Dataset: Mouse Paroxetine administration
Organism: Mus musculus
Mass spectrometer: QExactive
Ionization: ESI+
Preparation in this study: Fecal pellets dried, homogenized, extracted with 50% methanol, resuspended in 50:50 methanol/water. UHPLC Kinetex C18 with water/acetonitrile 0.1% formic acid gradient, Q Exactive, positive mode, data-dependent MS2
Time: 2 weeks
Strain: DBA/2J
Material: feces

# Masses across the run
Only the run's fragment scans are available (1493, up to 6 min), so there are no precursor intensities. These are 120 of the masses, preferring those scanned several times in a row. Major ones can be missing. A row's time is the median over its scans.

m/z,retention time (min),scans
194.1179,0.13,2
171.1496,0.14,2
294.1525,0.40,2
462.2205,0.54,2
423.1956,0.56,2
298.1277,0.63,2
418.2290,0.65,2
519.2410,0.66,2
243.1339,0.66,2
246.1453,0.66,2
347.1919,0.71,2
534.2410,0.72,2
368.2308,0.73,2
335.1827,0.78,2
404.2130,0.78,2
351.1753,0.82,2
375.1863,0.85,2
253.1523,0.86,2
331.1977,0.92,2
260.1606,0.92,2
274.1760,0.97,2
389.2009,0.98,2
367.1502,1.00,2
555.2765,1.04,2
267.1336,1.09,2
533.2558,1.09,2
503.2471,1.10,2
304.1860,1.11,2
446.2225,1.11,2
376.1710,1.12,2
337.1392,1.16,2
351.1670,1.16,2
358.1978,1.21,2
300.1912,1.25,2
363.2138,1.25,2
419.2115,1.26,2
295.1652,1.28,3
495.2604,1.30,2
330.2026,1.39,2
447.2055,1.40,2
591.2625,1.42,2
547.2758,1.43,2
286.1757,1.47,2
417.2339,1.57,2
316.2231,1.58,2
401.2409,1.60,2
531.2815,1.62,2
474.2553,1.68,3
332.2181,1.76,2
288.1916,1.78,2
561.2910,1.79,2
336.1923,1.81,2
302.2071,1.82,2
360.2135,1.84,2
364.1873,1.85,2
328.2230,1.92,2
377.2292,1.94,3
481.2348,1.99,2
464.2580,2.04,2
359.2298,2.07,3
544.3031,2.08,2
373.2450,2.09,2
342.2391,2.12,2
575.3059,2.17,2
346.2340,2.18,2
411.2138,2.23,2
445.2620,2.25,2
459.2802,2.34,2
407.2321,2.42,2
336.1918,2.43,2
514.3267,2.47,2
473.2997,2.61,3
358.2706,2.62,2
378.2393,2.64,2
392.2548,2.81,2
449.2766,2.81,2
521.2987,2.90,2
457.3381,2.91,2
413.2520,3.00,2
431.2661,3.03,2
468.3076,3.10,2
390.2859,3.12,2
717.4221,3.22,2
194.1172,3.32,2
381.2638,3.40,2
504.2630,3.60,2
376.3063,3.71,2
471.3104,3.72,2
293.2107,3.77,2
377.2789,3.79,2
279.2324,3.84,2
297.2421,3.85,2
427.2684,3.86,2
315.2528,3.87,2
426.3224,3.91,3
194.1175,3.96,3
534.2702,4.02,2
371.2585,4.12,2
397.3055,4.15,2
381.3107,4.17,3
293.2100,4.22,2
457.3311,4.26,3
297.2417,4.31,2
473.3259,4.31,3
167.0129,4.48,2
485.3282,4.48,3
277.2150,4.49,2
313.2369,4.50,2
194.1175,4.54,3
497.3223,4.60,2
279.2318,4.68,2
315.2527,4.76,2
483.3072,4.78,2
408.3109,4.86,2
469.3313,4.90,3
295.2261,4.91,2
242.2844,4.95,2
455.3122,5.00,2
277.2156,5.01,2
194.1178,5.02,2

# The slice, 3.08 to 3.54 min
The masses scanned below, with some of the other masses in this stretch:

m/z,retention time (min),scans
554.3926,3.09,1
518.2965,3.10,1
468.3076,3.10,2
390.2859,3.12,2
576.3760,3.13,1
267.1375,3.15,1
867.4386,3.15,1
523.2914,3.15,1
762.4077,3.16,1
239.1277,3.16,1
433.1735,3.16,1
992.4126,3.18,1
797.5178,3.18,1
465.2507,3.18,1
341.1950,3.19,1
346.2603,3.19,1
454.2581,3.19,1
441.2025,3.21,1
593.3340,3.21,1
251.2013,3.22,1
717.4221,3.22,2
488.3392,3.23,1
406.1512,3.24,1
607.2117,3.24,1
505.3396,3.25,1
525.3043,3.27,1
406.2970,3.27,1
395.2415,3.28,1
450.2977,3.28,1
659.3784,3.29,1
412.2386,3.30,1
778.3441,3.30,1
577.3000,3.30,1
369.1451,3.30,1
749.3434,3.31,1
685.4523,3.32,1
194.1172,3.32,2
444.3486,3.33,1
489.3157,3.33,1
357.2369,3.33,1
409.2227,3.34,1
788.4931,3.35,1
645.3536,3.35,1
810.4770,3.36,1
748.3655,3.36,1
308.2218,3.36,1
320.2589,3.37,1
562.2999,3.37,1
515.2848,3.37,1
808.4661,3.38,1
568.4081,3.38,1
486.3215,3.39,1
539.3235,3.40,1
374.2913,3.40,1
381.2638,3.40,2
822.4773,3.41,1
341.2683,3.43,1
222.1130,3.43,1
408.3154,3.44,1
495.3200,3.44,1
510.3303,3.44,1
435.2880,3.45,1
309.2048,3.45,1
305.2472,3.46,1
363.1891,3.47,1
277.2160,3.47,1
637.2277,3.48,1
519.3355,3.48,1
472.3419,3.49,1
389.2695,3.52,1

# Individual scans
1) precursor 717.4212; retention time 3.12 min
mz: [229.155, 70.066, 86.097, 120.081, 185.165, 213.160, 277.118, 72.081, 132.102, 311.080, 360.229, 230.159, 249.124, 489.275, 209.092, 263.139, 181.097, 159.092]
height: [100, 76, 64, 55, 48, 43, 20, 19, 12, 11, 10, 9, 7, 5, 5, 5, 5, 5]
Likely formula C36H56N6O9 ([M+H]+, ion C36H57N6O9+). (p = 0.98). Likely class: Polypeptides.
Peaks: 70.066: C4H8N+; 72.081: C4H10N+; 86.097: C5H12N+; 132.102: C6H14NO2+; 159.092: C10H11N2+; 181.097: C9H13N2O2+; 185.165: C10H21N2O+; 209.092: C10H13N2O3+; 213.160: C11H21N2O2+; 229.155: C11H21N2O3+; 249.124: C13H17N2O3+; 263.139: C14H19N2O3+; 360.229: C20H30N3O3+

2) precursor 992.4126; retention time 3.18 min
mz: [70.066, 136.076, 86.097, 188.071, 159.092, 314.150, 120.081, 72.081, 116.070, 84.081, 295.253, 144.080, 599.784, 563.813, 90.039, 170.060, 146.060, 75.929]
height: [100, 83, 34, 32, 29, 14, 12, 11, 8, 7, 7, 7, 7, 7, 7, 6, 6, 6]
[M+H]+ of C50H57N9O13; probably Legumenin, CC(C)C1NC(=O)C2NC(=O)C(Cc3ccc(O)cc3)NC(=O)C3CCCN3C(=O)C3CC(Oc4ccc(cc4)CC(NC1=O)C(=O)NC(C(C)O)C(=O)NC(C(=O)O)Cc1cn2c2ccccc12)C(=O)N3 or a near isomer. A better scan would help confirm this. (p = 0.87).
Peaks: 70.066: C4H8N+; 72.081: C4H10N+; 84.081: C5H10N+; 86.097: C5H12N+; 116.070: C5H10NO2+; 136.076: C8H10NO+; 144.080: C10H10N+; 146.060: C9H8NO+; 159.092: C10H11N2+; 170.060: C11H8NO+; 188.071: C11H10NO2+; 314.150: C17H20N3O3+
Structure candidates for C50H57N9O13 [M+H]+, most likely first: Legumenin, CC(C)C1NC(=O)C2NC(=O)C(Cc3ccc(O)cc3)NC(=O)C3CCCN3C(=O)C3CC(Oc4ccc(cc4)CC(NC1=O)C(=O)NC(C(C)O)C(=O)NC(C(=O)O)Cc1cn2c2ccccc12)C(=O)N3 0.32; not listed 0.68

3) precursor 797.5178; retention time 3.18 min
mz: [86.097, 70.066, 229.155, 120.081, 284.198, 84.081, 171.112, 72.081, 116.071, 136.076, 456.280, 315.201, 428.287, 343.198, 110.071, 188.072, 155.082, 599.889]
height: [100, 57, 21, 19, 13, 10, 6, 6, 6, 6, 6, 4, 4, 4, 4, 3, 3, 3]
By mass alone: 116.071 C5H10NO2+, 86.097 C5H12N+, 84.081 C5H10N+, 72.081 C4H10N+, 70.066 C4H8N+. Commonly read as 86.097 (leucine or isoleucine immonium), 70.066 (proline immonium), though other structures fit.

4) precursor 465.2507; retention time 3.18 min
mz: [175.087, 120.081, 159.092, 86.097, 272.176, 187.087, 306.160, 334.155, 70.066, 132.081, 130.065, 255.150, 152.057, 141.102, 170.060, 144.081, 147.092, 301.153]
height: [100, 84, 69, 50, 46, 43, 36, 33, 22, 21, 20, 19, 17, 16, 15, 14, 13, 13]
Likely formula C26H32N4O4 ([M+H]+, ion C26H33N4O4+). (p = 0.96).
Peaks: 70.066: C4H8N+; 86.097: C5H12N+; 130.065: C9H8N+; 132.081: C9H10N+; 141.102: C7H13N2O+; 144.081: C10H10N+; 147.092: C9H11N2+; 159.092: C10H11N2+; 170.060: C11H8NO+; 175.087: C10H11N2O+; 187.087: C11H11N2O+; 255.150: C16H19N2O+; 272.176: C16H22N3O+ loss of C10H11NO3; 306.160: C19H20N3O+ loss of C7H13NO3; 334.155: C20H20N3O2+ loss of C6H13NO2
Structure candidates for C26H32N4O4 [M+H]+, most likely first: CCC(C)C(NC(=O)C(N)Cc1c[nH]c2ccccc12)C(=O)NC(Cc1ccccc1)C(=O)O 0.23; CCC(C)C(NC(=O)C(Cc1c[nH]c2ccccc12)NC(=O)C(N)Cc1ccccc1)C(=O)O 0.04; not listed 0.73

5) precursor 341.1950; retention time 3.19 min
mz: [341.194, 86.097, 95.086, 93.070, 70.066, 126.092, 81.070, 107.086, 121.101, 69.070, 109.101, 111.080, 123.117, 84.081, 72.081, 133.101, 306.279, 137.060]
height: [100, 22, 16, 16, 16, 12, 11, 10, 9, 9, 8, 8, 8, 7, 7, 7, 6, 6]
By mass alone: 133.101 C10H13+, 126.092 C7H12NO+, 123.117 C9H15+, 121.101 C9H13+, 109.101 C8H13+, 107.086 C8H11+, 95.086 C7H11+, 93.070 C7H9+, 86.097 C5H12N+, 84.081 C5H10N+, 81.070 C6H9+, 72.081 C4H10N+, 70.066 C4H8N+, 69.070 C5H9+. Commonly read as 86.097 (leucine or isoleucine immonium), 84.081 (lysine or pipecolate immonium), 70.066 (proline immonium), though other structures fit.

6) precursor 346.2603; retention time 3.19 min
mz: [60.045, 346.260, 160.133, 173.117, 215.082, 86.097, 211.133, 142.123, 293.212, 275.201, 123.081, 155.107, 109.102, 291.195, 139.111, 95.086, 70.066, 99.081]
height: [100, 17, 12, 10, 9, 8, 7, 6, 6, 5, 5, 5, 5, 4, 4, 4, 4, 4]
Tentative composition C18H36NO5+. A better scan would help confirm this. (p = 0.71).
Peaks: 60.045: C2H6NO+; 70.066: C4H8N+; 86.097: C5H12N+; 95.086: C7H11+; 99.081: C6H11O+; 109.102: C8H13+; 123.081: C8H11O+; 139.111: C9H15O+; 142.123: C8H16NO+; 155.107: C9H15O2+ loss of C9H21NO3; 160.133: C8H18NO2+ loss of C10H18O3; 173.117: C9H17O3+ loss of C9H19NO2; 275.201: C18H27O2+; 293.212: C18H29O3+ loss of 2 H2O + NH3; 346.260: C18H36NO5+ precursor

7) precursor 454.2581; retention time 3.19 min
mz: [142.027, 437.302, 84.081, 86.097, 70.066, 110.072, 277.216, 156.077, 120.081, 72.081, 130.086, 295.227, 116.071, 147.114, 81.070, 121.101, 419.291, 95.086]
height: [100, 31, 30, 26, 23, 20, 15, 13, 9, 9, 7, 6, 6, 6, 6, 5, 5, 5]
By mass alone: 116.071 C5H10NO2+, 86.097 C5H12N+, 84.081 C5H10N+, 81.070 C6H9+, 72.081 C4H10N+, 70.066 C4H8N+. Commonly read as 86.097 (leucine or isoleucine immonium), 84.081 (lysine or pipecolate immonium), 70.066 (proline immonium), though other structures fit.

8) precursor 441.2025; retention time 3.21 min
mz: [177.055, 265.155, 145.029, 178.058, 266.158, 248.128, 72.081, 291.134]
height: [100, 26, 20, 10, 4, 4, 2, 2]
[M+H]+ of Diferuloyl putrescine (C24H28N2O6); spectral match. COc1cc(C=CC(=O)NCCCCNC(=O)C=Cc2ccc(O)c(OC)c2)ccc1O. (Benzenoids / Phenols).
Peaks: 145.029: C9H5O2+; 177.055: C10H9O3+ feruloyl acylium; 248.128: C14H18NO3+ loss of C10H11NO3; 265.155: C14H21N2O3+ loss of C10H8O3; 291.134: C15H19N2O4+ loss of C9H10O2

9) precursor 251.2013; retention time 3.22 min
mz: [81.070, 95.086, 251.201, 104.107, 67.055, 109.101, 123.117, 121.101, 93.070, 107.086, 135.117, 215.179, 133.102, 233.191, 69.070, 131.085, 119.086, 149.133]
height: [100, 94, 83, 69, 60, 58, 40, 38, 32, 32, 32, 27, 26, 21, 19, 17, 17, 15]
Ion formula C16H27O2+; adduct and structure open. (p = 1.00). Likely class: Fatty Acyls.
Peaks: 67.055: C5H7+ loss of C11H20O2; 69.070: C5H9+ loss of C11H18O2; 81.070: C6H9+ loss of C10H18O2; 93.070: C7H9+ loss of C9H18O2; 95.086: C7H11+ loss of C9H16O2; 107.086: C8H11+ loss of C8H16O2; 109.101: C8H13+ loss of C8H14O2; 119.086: C9H11+ loss of C7H16O2; 121.101: C9H13+ loss of C7H14O2; 123.117: C9H15+ loss of C7H12O2; 131.085: C10H11+; 133.102: C10H13+ loss of C6H14O2; 135.117: C10H15+ loss of C6H12O2; 149.133: C11H17+ loss of C5H10O2; 215.179: C16H23+ loss of 2 H2O; 233.191: C16H25O+ loss of H2O; 251.201: C16H27O2+ precursor

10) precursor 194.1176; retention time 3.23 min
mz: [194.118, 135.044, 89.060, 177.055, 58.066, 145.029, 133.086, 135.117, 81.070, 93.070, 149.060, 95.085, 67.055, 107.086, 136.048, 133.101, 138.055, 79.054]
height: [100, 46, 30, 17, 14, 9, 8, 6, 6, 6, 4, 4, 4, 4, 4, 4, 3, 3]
Ion formula C11H16NO2+; adduct and structure open. (p = 1.00).
Peaks: 58.066: C3H8N+ loss of C8H8O2; 67.055: C5H7+ loss of C6H9NO2; 79.054: C6H7+ loss of C5H9NO2; 81.070: C6H9+ loss of C5H7NO2; 93.070: C7H9+ loss of C4H7NO2; 95.085: C7H11+ loss of C4H5NO2; 107.086: C8H11+ loss of C3H5NO2; 133.101: C10H13+ loss of CH3NO2; 135.044: C8H7O2+ loss of C3H9N; 135.117: C10H15+ loss of CHNO2; 138.055: C7H8NO2+ loss of C4H8; 149.060: C9H9O2+ loss of C2H7N; 194.118: C11H16NO2+ precursor
Structure candidates for C11H16NO2 [M]+, most likely first: (4-carboxyphenyl)methyl-trimethylazanium, C[N+](C)(C)Cc1ccc(C(=O)O)cc1 0.15; not listed 0.85

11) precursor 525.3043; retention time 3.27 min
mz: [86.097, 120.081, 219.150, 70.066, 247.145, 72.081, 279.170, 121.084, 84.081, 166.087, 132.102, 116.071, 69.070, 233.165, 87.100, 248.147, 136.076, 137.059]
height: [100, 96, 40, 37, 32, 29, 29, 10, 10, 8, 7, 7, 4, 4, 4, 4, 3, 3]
Ion formula C29H41N4O5+; adduct and structure open. (p = 0.99).
Peaks: 69.070: C5H9+; 70.066: C4H8N+; 72.081: C4H10N+; 84.081: C5H10N+; 86.097: C5H12N+; 116.071: C5H10NO2+; 132.102: C6H14NO2+; 166.087: C9H12NO2+; 219.150: C13H19N2O+; 233.165: C14H21N2O+; 247.145: C14H19N2O2+; 279.170: C15H23N2O3+

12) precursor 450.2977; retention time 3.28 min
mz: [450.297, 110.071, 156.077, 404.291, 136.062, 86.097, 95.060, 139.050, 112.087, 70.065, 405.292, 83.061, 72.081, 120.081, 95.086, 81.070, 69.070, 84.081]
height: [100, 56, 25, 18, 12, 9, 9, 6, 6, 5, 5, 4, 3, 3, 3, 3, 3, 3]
Likely formula C24H39N3O5 ([M+H]+, ion C24H40N3O5+). (p = 0.75). Likely class: Carboxylic acids and derivatives.
Peaks: 69.070: C5H9+; 70.065: C4H8N+; 72.081: C4H10N+; 81.070: C6H9+; 83.061: C4H7N2+; 84.081: C5H10N+; 86.097: C5H12N+; 95.060: C5H7N2+; 95.086: C7H11+; 110.071: C5H8N3+; 112.087: C5H10N3+; 139.050: C6H7N2O2+; 156.077: C6H10N3O2+; 404.291: C23H38N3O3+ loss of CH2O2; 450.297: C24H40N3O5+ precursor

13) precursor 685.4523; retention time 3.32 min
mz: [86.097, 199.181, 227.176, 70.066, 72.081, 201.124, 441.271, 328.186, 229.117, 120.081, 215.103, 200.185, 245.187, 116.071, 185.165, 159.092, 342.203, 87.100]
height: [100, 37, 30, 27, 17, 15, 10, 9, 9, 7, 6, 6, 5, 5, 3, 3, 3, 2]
Likely formula C33H60N6O9 ([M+H]+, ion C33H61N6O9+). (p = 0.97).
Peaks: 70.066: C4H8N+; 72.081: C4H10N+; 86.097: C5H12N+; 116.071: C5H10NO2+; 199.181: C11H23N2O+; 201.124: C9H17N2O3+; 227.176: C12H23N2O2+; 245.187: C12H25N2O3+; 441.271: C21H37N4O6+

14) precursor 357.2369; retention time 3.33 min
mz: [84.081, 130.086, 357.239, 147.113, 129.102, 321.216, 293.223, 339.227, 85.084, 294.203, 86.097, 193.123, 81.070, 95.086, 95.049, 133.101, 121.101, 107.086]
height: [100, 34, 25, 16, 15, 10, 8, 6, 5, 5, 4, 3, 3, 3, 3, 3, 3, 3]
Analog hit: FA 12:2 amide of lysine | [M+H]+ | delta +31.9898 | +O2. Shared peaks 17, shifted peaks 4. Likely C18H32N2O5, observed as [M+H]+. Reads as two more oxygens. The formula is firmer than the structure.
Peaks: 81.070: C6H9+; 84.081: C5H10N+; 86.097: C5H12N+; 95.049: C6H7O+; 95.086: C7H11+; 107.086: C8H11+; 121.101: C9H13+; 129.102: C6H13N2O+; 130.086: C6H12NO2+; 133.101: C10H13+; 147.113: C6H15N2O2+; 193.123: C12H17O2+ loss of C6H16N2O3; 339.227: C18H31N2O4+ loss of H2O; 357.239: C18H33N2O5+ precursor

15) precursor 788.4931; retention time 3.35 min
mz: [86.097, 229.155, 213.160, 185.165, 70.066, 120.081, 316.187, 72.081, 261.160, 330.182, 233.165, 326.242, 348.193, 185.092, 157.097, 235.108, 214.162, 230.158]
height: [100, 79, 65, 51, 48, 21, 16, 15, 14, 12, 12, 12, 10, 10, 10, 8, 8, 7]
Likely formula C40H65N7O9 ([M+H]+, ion C40H66N7O9+). (p = 0.98). Likely class: Polypeptides.
Peaks: 70.066: C4H8N+; 72.081: C4H10N+; 86.097: C5H12N+; 157.097: C7H13N2O2+; 185.092: C8H13N2O3+; 185.165: C10H21N2O+; 213.160: C11H21N2O2+; 229.155: C11H21N2O3+; 233.165: C14H21N2O+; 235.108: C12H15N2O3+; 261.160: C15H21N2O2+; 330.182: C18H24N3O3+

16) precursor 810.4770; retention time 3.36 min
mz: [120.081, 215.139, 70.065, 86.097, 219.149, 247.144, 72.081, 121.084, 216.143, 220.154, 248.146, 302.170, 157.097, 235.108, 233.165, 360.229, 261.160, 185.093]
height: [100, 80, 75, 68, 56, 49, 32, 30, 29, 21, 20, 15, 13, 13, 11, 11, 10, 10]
Appears at about the same time as scan 15, and together they fit one molecule, C40H65N7O9, as [M+H]+ there and [M+Na]+ here. The ion is then C40H65N7NaO9+.
Peaks: 70.065: C4H8N+; 72.081: C4H10N+; 86.097: C5H12N+; 157.097: C7H13N2O2+; 185.093: C8H13N2O3+; 215.139: C10H19N2O3+; 219.149: C13H19N2O+; 233.165: C14H21N2O+; 235.108: C12H15N2O3+; 247.144: C14H19N2O2+; 261.160: C15H21N2O2+

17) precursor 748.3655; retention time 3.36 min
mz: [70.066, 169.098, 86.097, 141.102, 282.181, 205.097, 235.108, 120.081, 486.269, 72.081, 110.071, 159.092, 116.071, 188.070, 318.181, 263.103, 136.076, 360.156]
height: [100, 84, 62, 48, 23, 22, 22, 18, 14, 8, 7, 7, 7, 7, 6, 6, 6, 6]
Likely formula C38H49N7O9 ([M+H]+, ion C38H50N7O9+). (p = 1.00). Likely class: Polypeptides.
Peaks: 70.066: C4H8N+; 72.081: C4H10N+; 86.097: C5H12N+; 110.071: C5H8N3+; 116.071: C5H10NO2+; 136.076: C8H10NO+; 141.102: C7H13N2O+; 159.092: C10H11N2+; 169.098: C8H13N2O2+; 188.070: C11H10NO2+; 205.097: C11H13N2O2+; 235.108: C12H15N2O3+; 282.181: C14H24N3O3+; 318.181: C17H24N3O3+
Structure candidates for C38H49N7O9 [M+H]+, most likely first: CC(C)CC(NC(=O)C(C)NC(=O)C1CCCN1C(=O)C(Cc1ccccc1)NC(=O)C(N)CC(=O)O)C(=O)NC(Cc1c[nH]c2ccccc12)C(=O)O (in silico) 0.13; not listed 0.87

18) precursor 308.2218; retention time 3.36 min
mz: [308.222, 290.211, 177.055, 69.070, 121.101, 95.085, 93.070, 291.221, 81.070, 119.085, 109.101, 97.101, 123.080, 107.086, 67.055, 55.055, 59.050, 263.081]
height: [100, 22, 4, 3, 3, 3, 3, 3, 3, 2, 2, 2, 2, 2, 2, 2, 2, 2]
Ion formula C18H30NO3+; adduct and structure open. (p = 0.99).
Peaks: 55.055: C4H7+; 59.050: C3H7O+; 67.055: C5H7+; 69.070: C5H9+; 81.070: C6H9+; 93.070: C7H9+; 95.085: C7H11+; 97.101: C7H13+; 107.086: C8H11+; 109.101: C8H13+ loss of C10H17NO3; 119.085: C9H11+ loss of C9H19NO3; 121.101: C9H13+ loss of C9H17NO3; 123.080: C8H11O+ loss of C10H19NO2; 290.211: C18H28NO2+ loss of H2O; 291.221: C18H29NO2+•; 308.222: C18H30NO3+ precursor

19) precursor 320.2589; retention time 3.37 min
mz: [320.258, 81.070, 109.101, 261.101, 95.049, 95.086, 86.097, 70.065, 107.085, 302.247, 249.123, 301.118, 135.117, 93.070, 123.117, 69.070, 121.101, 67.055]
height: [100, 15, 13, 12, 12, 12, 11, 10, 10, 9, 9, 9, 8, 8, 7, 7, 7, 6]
Ion formula C20H34NO2+; adduct and structure open. (p = 1.00).
Peaks: 67.055: C5H7+; 69.070: C5H9+; 81.070: C6H9+; 93.070: C7H9+; 95.049: C6H7O+; 95.086: C7H11+; 107.085: C8H11+; 109.101: C8H13+; 121.101: C9H13+ loss of C11H21NO2; 123.117: C9H15+ loss of C11H19NO2; 135.117: C10H15+ loss of C10H19NO2; 302.247: C20H32NO+ loss of H2O; 320.258: C20H34NO2+ precursor

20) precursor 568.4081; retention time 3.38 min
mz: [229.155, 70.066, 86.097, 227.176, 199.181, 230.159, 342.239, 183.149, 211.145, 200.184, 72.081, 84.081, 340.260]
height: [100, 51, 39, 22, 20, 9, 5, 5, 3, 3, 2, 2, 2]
Likely formula C29H53N5O6 ([M+H]+, ion C29H54N5O6+). (p = 0.97).
Peaks: 70.066: C4H8N+; 86.097: C5H12N+; 183.149: C10H19N2O+; 199.181: C11H23N2O+; 227.176: C12H23N2O2+; 229.155: C11H21N2O3+; 342.239: C17H32N3O4+

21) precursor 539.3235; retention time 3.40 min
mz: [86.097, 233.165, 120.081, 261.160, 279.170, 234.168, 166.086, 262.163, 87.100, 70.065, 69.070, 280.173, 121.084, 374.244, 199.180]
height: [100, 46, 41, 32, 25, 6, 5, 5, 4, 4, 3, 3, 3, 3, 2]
Ion formula C30H43N4O5+; adduct and structure open. (p = 1.00). Likely class: Polypeptides.
Peaks: 86.097: C5H12N+; 166.086: C9H12NO2+; 233.165: C14H21N2O+; 261.160: C15H21N2O2+; 279.170: C15H23N2O3+

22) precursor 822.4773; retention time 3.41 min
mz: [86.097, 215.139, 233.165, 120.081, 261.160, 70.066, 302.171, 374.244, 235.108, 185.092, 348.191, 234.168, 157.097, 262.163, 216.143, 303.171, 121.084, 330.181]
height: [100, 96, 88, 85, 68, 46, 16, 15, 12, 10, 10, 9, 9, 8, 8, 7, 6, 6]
Likely formula C43H63N7O9 ([M+H]+, ion C43H64N7O9+). (p = 0.92).
Peaks: 70.066: C4H8N+; 86.097: C5H12N+; 157.097: C7H13N2O2+; 185.092: C8H13N2O3+; 215.139: C10H19N2O3+; 233.165: C14H21N2O+; 235.108: C12H15N2O3+; 261.160: C15H21N2O2+; 302.171: C13H24N3O5+; 303.171: C17H23N2O3+; 330.181: C18H24N3O3+; 348.191: C18H26N3O4+; 374.244: C21H32N3O3+

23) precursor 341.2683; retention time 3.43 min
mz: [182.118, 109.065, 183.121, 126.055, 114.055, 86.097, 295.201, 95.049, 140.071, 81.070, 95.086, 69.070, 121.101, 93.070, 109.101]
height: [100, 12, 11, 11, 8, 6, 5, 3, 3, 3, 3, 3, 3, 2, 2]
Tentative composition C20H37O4+. Some main peaks are unassigned, so the spectrum may be mixed.

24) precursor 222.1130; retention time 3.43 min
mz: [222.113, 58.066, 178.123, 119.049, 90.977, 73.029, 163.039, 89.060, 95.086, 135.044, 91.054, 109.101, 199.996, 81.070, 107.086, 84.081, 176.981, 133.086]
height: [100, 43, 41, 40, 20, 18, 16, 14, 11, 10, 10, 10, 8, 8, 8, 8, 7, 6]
Tentative composition C12H16NO3+. (p = 0.74).
Peaks: 58.066: C3H8N+ loss of C9H8O3; 73.029: C3H5O2+ loss of C9H11NO; 81.070: C6H9+ loss of C6H7NO3; 84.081: C5H10N+ loss of C7H6O3; 91.054: C7H7+ loss of C5H9NO3; 95.086: C7H11+ loss of C5H5NO3; 107.086: C8H11+ loss of C4H5NO3; 109.101: C8H13+ loss of C4H3NO3; 119.049: C8H7O+ loss of C4H9NO2; 135.044: C8H7O2+ loss of C4H9NO; 163.039: C9H7O3+ loss of C3H9N; 178.123: C11H16NO+ loss of CO2; 222.113: C12H16NO3+ precursor

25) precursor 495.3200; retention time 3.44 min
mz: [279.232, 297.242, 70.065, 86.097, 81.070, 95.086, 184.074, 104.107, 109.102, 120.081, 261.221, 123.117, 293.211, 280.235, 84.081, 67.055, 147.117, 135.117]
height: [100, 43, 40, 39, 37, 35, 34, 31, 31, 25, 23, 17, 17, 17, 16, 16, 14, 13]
By mass alone: 147.117 C11H15+, 135.117 C10H15+, 123.117 C9H15+, 109.102 C8H13+, 104.107 C5H14NO+, 95.086 C7H11+, 86.097 C5H12N+, 84.081 C5H10N+, 81.070 C6H9+, 70.065 C4H8N+, 67.055 C5H7+. Commonly read as 104.107 (choline), 84.081 (lysine or pipecolate immonium), 70.065 (proline immonium), though other structures fit.

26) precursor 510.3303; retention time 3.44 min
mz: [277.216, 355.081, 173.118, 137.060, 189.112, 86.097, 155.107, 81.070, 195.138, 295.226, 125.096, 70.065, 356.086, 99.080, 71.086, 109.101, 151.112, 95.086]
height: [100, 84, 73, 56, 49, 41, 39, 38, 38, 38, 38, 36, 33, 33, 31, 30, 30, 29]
Ion formula C24H48NO10+; adduct and structure open. (p = 0.90).
Peaks: 71.086: C5H11+; 81.070: C6H9+; 95.086: C7H11+; 99.080: C6H11O+; 109.101: C8H13+; 125.096: C8H13O+; 137.060: C8H9O2+; 151.112: C10H15O+; 155.107: C9H15O2+; 173.118: C9H17O3+; 189.112: C9H17O4+; 195.138: C12H19O2+; 277.216: C18H29O2+

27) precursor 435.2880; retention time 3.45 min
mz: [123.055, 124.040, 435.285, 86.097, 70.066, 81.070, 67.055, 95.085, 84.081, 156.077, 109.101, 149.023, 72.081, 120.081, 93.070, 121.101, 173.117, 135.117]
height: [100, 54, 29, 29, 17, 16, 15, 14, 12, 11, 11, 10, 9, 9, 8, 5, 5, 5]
Ranked ion formulas (unconfirmed): C24H39N2O5+, score 0.12. By mass alone: 121.101 C9H13+, 109.101 C8H13+, 95.085 C7H11+, 93.070 C7H9+, 86.097 C5H12N+, 84.081 C5H10N+, 81.070 C6H9+, 72.081 C4H10N+, 70.066 C4H8N+, 67.055 C5H7+. Commonly read as 86.097 (leucine or isoleucine immonium), 70.066 (proline immonium), though other structures fit.

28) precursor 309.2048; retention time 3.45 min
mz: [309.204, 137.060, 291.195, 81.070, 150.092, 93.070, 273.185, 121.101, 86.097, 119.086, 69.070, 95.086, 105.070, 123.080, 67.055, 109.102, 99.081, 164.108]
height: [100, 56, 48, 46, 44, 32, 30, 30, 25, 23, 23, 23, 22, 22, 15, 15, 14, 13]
Precursor loses H2O to 291.195, 2 H2O to 273.185. By mass alone: 121.101 C9H13+, 119.086 C9H11+, 109.102 C8H13+, 105.070 C8H9+, 95.086 C7H11+, 93.070 C7H9+, 86.097 C5H12N+, 81.070 C6H9+, 69.070 C5H9+, 67.055 C5H7+. Commonly read as 86.097 (leucine or isoleucine immonium), though other structures fit.

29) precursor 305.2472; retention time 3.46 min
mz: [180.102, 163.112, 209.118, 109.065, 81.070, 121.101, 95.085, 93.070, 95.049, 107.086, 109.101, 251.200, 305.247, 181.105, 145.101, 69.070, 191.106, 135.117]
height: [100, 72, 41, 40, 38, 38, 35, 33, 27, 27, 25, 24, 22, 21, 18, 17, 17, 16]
Ion formula C20H33O2+; adduct and structure open. (p = 0.99).
Peaks: 69.070: C5H9+; 81.070: C6H9+; 93.070: C7H9+; 95.049: C6H7O+; 95.085: C7H11+; 107.086: C8H11+ loss of C12H22O2; 109.065: C7H9O+ loss of C13H24O; 109.101: C8H13+ loss of C12H20O2; 121.101: C9H13+ loss of C11H20O2; 135.117: C10H15+ loss of C10H18O2; 145.101: C11H13+ loss of C9H20O2; 163.112: C11H15O+ loss of C9H18O; 191.106: C12H15O2+ loss of C8H18; 251.200: C16H27O2+ loss of C4H6; 305.247: C20H33O2+ precursor

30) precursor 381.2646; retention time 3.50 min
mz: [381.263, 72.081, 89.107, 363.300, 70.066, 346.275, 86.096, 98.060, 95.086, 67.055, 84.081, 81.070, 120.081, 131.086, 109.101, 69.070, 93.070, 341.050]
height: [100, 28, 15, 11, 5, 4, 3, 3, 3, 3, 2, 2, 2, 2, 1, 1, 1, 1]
By mass alone: 131.086 C10H11+, 109.101 C8H13+, 95.086 C7H11+, 93.070 C7H9+, 89.107 C4H13N2+, 86.096 C5H12N+, 84.081 C5H10N+, 81.070 C6H9+, 72.081 C4H10N+, 70.066 C4H8N+, 69.070 C5H9+, 67.055 C5H7+. Commonly read as 70.066 (proline immonium), though other structures fit.

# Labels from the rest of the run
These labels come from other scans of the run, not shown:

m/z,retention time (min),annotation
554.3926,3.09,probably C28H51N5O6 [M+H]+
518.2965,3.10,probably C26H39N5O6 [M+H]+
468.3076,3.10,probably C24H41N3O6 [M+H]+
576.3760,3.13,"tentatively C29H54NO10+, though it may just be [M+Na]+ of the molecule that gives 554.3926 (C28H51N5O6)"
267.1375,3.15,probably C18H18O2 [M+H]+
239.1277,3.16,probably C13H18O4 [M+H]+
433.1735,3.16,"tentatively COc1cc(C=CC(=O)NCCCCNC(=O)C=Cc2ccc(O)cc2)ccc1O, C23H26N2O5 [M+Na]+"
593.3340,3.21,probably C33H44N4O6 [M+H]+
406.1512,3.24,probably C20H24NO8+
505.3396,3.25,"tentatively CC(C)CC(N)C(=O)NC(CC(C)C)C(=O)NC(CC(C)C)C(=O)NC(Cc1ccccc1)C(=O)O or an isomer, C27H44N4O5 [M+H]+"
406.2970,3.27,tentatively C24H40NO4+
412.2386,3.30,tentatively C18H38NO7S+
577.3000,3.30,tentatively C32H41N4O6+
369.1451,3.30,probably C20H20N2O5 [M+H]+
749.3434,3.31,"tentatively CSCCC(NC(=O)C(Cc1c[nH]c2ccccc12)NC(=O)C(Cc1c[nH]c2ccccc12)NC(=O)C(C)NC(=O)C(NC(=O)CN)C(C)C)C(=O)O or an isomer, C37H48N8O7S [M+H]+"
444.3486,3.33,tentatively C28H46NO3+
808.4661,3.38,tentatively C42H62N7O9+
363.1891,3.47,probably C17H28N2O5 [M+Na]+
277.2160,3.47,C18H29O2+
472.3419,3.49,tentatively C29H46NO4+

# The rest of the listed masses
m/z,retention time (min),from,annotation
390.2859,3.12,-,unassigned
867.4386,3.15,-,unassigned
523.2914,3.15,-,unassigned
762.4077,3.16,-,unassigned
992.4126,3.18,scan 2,"likely Legumenin or an isomer, C50H57N9O13 [M+H]+"
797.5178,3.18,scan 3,unassigned
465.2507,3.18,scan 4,probably C26H32N4O4 [M+H]+
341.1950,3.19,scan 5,unassigned
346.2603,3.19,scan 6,tentatively C18H36NO5+
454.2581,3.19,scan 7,unassigned
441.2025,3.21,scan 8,"putatively Diferuloyl putrescine, C24H28N2O6 [M+H]+"
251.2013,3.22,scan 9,C16H27O2+
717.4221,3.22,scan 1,probably C36H56N6O9 [M+H]+
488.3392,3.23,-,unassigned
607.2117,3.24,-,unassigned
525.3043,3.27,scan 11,C29H41N4O5+
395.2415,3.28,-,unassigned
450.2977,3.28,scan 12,probably C24H39N3O5 [M+H]+
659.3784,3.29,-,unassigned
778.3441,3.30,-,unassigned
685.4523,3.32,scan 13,probably C33H60N6O9 [M+H]+
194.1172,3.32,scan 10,C11H16NO2+
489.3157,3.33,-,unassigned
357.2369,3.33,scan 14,probably C18H32N2O5 [M+H]+
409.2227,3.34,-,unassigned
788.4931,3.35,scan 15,probably C40H65N7O9 [M+H]+
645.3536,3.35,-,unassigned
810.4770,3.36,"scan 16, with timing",probably [M+Na]+ of the molecule that gives 788.4931 (C40H65N7O9)
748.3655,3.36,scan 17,probably C38H49N7O9 [M+H]+
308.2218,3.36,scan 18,C18H30NO3+
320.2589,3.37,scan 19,C20H34NO2+
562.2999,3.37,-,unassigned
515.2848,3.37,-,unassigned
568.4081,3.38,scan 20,probably C29H53N5O6 [M+H]+
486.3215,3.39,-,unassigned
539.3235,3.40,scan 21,C30H43N4O5+
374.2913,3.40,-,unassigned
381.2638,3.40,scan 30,unassigned
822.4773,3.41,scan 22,probably C43H63N7O9 [M+H]+
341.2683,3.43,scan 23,tentatively C20H37O4+ (the spectrum may be mixed)
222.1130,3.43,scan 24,tentatively C12H16NO3+
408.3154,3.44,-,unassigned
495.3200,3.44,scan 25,unassigned
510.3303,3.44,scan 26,C24H48NO10+
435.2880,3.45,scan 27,unassigned
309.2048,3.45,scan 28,unassigned
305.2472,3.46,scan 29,C20H33O2+
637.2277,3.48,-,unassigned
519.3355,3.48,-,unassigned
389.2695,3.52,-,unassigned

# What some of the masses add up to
- At 3.35 min, 2 masses probably come from one molecule, C40H65N7O9: 788.4931 [M+H]+ and 810.4770 [M+Na]+.